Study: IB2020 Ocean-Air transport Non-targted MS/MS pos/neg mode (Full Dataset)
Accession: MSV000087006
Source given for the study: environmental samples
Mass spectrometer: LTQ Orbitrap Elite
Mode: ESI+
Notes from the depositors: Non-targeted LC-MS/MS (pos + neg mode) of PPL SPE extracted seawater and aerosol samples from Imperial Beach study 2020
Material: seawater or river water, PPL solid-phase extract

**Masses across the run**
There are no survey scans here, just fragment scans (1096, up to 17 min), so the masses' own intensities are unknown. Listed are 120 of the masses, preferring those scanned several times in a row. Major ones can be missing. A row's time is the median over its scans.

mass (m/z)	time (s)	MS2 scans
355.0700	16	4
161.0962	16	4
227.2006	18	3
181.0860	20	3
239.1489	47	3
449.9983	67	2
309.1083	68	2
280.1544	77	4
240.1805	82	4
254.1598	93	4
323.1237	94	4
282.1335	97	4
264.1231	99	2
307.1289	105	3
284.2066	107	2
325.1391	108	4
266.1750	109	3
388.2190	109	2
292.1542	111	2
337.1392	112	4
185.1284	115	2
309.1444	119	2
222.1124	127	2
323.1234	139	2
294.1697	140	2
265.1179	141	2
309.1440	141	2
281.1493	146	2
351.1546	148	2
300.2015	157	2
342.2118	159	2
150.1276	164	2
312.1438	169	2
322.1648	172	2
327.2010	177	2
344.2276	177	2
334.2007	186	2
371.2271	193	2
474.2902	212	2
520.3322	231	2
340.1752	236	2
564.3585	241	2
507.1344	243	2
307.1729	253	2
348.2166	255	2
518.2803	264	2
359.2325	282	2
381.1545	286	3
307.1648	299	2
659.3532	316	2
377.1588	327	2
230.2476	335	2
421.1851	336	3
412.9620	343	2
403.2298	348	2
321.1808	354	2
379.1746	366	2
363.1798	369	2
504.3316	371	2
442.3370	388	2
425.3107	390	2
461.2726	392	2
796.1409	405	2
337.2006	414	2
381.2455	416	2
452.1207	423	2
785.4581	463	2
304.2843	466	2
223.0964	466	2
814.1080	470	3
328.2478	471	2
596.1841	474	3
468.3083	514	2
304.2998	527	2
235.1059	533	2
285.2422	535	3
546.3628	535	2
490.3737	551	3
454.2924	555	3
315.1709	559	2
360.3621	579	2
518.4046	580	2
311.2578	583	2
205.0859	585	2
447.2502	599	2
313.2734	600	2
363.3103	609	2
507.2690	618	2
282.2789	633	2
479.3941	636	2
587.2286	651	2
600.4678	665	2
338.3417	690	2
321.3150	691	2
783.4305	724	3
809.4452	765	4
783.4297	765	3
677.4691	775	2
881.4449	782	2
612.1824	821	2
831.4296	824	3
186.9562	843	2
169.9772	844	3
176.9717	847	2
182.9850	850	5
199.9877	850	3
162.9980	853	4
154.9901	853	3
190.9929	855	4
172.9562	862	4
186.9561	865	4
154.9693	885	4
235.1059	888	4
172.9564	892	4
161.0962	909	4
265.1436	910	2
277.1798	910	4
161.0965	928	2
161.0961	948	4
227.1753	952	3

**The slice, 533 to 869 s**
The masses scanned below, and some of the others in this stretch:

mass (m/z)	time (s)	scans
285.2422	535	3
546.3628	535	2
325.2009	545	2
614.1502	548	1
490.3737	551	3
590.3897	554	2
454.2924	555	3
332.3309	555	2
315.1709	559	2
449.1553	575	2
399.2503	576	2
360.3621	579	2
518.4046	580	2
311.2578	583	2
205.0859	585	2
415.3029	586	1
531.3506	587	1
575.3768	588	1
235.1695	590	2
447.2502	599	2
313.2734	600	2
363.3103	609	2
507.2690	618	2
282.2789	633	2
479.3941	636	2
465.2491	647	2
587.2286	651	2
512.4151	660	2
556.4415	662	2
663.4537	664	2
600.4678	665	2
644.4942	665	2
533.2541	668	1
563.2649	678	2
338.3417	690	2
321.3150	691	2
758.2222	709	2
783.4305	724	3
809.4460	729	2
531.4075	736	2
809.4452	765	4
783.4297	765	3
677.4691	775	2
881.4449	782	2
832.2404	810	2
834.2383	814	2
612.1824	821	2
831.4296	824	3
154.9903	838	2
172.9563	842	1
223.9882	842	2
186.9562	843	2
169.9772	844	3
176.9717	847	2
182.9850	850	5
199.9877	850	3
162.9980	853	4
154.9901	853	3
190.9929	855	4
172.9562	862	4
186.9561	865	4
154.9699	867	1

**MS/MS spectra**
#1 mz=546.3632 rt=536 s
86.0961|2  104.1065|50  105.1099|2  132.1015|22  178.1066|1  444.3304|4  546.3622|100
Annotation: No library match. Candidate ion formulas, none certain: C28H52NO9+, score 0.78. Small ions: 132.1015 C6H14NO2+, 104.1065 C5H14NO+.

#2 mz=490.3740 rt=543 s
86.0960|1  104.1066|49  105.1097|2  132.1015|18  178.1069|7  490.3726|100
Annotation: Fragment formulas: 178.1069 C7H16NO4+, 132.1015 C6H14NO2+, 104.1066 C5H14NO+. [M+H]+ of C26H51NO7; probably LDGCC 16:0, CCCCCCCCCCCCCCCC(=O)OCC(O)COC(OCC[N+](C)(C)C)C(=O)[O-] or a near isomer. Confidence 0.83.

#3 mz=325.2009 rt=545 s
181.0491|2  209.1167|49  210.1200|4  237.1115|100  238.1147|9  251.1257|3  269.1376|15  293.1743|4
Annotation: C18H29O5+; most likely C18H28O5 as [M+H]+. No structure assigned. Confidence 0.82.

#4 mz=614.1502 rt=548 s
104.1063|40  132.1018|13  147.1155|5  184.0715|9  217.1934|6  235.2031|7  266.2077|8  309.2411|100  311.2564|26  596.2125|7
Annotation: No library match. No confident formula. Small ions: 132.1018 C6H14NO2+, 104.1063 C5H14NO+.

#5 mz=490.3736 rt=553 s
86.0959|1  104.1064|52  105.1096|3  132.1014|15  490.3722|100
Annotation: Fragments: 132.1014 C6H14NO2+, 104.1064 C5H14NO+. [M+H]+ of C26H51NO7; probably LDGCC 16:0, CCCCCCCCCCCCCCCC(=O)OCC(O)COC(OCC[N+](C)(C)C)C(=O)[O-] or a near isomer. Confidence 0.84.

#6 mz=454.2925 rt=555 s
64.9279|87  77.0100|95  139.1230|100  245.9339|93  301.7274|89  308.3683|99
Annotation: Tentative composition C21H45NO7P+.

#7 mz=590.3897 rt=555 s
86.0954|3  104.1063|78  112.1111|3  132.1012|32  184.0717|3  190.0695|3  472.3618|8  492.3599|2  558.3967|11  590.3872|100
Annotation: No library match. Candidate ion formulas, none certain: C30H56NO10+, score 0.70. Small ions: 132.1012 C6H14NO2+, 104.1063 C5H14NO+.

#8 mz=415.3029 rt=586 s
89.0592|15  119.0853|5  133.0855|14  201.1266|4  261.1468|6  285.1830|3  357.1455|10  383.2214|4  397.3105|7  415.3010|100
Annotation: C21H44NaO6+; most likely C21H44O6 as [M+Na]+. No structure assigned. This ion alone may not settle the call. Confidence 0.79.

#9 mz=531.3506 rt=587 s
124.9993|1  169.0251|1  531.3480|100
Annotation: Tentative composition C26H52NaO9+. This ion alone may not settle the call. Confidence 0.69.

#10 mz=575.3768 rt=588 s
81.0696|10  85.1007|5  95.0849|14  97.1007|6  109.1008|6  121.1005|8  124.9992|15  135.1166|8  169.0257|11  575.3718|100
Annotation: [M+Na]+ of C28H56O10; probably CCCCCCCCCCCC(=O)OCCOCCOCCOCCOCCOCCOCCOCCO or a near isomer. Confidence 0.70. Class: Fatty Acyls. This ion alone may not settle the call.

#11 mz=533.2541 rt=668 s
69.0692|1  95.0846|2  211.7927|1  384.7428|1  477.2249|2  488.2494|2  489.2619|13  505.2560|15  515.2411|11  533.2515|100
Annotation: Fragment formulas: 515.2411 C33H31N4O2+, 489.2619 C32H33N4O+. Tentative composition C33H33N4O3+. Confidence 0.78. Class: Tetrapyrroles and derivatives.

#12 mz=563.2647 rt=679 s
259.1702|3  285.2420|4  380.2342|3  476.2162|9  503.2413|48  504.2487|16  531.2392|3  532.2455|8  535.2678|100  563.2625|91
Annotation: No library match. Candidate ion formulas, none certain: C33H39O8+, score 0.16; C34H35N4O4+, score 0.11. Mass differences fit CO to 535.2678, C2H4O2 to 503.2413.

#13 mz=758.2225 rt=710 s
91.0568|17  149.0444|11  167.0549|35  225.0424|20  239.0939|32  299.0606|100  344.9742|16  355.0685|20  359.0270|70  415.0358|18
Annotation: Reads as siloxane background ion. Confidence 0.95.

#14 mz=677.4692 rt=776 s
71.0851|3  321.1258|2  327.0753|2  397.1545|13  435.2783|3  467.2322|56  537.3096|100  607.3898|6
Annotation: Assigned ions: 537.3096 C33H46O4P+, 467.2322 C28H36O4P+. Tentative composition C43H66O4P+. Confidence 0.67.
Possible structures for C43H65O4P [M+H]+ (probability): CCC(C)(C)c1ccc(OP(=O)(Oc2ccc(C(C)(C)CC)cc2C(C)(C)CC)Oc2ccc(C(C)(C)CC)cc2C(C)(C)CC)cc1 (in silico) 0.17; not listed 0.83

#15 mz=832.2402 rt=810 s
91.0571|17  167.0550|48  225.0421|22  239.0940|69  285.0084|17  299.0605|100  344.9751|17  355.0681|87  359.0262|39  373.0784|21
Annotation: Reads as siloxane background ion. Confidence 0.95.

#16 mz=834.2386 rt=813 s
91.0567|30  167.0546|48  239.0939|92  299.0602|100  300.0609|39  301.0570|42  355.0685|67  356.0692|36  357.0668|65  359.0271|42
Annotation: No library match. No confident formula.

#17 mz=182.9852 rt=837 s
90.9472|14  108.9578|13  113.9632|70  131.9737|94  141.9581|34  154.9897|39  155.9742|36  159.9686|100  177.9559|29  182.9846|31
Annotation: Reads as inorganic or metal-containing ion. Confidence 0.80.

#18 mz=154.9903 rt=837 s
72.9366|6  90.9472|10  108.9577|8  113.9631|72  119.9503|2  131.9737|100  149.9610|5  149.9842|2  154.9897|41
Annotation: Reads as inorganic or metal-containing ion. Confidence 0.80.

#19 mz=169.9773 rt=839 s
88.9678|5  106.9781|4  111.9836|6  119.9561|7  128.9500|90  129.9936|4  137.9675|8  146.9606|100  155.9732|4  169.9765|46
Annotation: Reads as inorganic or metal-containing ion. Confidence 0.80.

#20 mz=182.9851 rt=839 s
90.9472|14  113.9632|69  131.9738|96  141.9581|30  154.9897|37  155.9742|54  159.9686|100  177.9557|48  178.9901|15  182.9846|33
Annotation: Reads as inorganic or metal-containing ion. Confidence 0.80.

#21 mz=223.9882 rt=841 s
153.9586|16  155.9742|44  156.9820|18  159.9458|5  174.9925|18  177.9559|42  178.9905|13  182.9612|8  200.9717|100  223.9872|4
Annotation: Reads as inorganic or metal-containing ion. Confidence 0.80.

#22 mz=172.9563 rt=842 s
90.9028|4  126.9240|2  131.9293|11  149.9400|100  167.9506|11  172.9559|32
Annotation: Reads as inorganic or metal-containing ion. Confidence 0.80.

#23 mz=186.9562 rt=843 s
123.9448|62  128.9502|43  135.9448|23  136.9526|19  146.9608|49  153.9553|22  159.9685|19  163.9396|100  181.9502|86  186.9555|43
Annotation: Reads as inorganic or metal-containing ion. Confidence 0.80.

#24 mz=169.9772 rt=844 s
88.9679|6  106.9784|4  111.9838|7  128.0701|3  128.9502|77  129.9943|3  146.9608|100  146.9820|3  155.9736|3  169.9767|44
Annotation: Reads as inorganic or metal-containing ion. Confidence 0.80.

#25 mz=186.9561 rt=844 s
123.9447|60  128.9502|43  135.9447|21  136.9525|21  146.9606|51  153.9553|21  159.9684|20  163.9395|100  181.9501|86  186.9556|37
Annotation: Reads as inorganic or metal-containing ion. Confidence 0.80.

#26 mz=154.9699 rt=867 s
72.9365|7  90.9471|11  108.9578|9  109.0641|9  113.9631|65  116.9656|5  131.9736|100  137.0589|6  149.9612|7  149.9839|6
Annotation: Reads as inorganic or metal-containing ion. Confidence 0.80.

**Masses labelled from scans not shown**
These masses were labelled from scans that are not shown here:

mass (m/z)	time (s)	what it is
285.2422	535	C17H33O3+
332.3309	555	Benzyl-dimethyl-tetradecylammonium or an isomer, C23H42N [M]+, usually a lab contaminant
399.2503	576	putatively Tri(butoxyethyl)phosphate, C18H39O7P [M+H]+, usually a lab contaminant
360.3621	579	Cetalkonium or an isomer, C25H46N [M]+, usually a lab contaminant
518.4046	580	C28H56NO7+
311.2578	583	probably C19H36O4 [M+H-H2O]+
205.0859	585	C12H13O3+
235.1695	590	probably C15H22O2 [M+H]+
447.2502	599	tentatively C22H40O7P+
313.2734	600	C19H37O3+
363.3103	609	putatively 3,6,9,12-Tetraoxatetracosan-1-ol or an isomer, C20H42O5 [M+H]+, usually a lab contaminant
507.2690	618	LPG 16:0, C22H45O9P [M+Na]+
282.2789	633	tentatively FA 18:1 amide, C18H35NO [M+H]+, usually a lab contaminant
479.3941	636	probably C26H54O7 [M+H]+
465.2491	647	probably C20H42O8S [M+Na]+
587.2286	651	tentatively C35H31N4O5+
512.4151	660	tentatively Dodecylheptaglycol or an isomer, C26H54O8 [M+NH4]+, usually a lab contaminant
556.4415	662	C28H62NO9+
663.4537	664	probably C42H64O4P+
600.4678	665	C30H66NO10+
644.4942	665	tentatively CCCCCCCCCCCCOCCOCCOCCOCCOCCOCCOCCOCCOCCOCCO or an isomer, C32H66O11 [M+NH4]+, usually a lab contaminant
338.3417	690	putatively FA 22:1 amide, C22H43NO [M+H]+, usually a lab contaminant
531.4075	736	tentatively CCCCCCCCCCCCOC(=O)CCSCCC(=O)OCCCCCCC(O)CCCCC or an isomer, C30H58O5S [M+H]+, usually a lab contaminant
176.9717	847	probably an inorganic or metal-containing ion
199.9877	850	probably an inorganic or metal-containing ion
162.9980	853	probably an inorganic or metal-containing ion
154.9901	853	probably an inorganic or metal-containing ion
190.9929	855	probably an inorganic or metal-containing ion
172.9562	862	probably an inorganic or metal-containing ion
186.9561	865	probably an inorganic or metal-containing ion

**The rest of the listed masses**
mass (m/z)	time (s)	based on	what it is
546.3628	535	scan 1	not assigned
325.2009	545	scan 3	probably C18H28O5 [M+H]+
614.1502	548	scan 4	not assigned
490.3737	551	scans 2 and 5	likely LDGCC 16:0 or an isomer, C26H51NO7 [M+H]+
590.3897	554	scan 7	not assigned
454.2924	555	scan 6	tentatively C21H45NO7P+
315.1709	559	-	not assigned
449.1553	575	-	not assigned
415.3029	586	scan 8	probably C21H44O6 [M+Na]+
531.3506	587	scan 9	tentatively C26H52NaO9+
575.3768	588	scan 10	likely CCCCCCCCCCCC(=O)OCCOCCOCCOCCOCCOCCOCCOCCO or an isomer, C28H56O10 [M+Na]+, usually a lab contaminant
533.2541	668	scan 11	tentatively C33H33N4O3+
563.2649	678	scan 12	not assigned
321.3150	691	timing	probably [M+H-NH3]+ of the molecule that gives 338.3417 (putatively FA 22:1 amide), usually a lab contaminant
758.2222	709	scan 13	probably a siloxane background ion
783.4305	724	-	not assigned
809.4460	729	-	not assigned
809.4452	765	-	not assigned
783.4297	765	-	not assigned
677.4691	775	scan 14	tentatively C43H66O4P+
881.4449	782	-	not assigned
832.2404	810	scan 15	probably a siloxane background ion
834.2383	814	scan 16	not assigned
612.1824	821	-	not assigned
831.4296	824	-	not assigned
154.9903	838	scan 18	probably an inorganic or metal-containing ion
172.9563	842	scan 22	probably an inorganic or metal-containing ion
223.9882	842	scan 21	probably an inorganic or metal-containing ion
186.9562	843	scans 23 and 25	probably an inorganic or metal-containing ion
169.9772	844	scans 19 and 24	probably an inorganic or metal-containing ion
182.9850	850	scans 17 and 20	probably an inorganic or metal-containing ion
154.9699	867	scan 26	probably an inorganic or metal-containing ion

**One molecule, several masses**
- At 690 s, 2 masses probably come from one molecule, putatively FA 22:1 amide (C22H43NO), usually a lab contaminant: 338.3417 [M+H]+ and 321.3150 [M+H-NH3]+.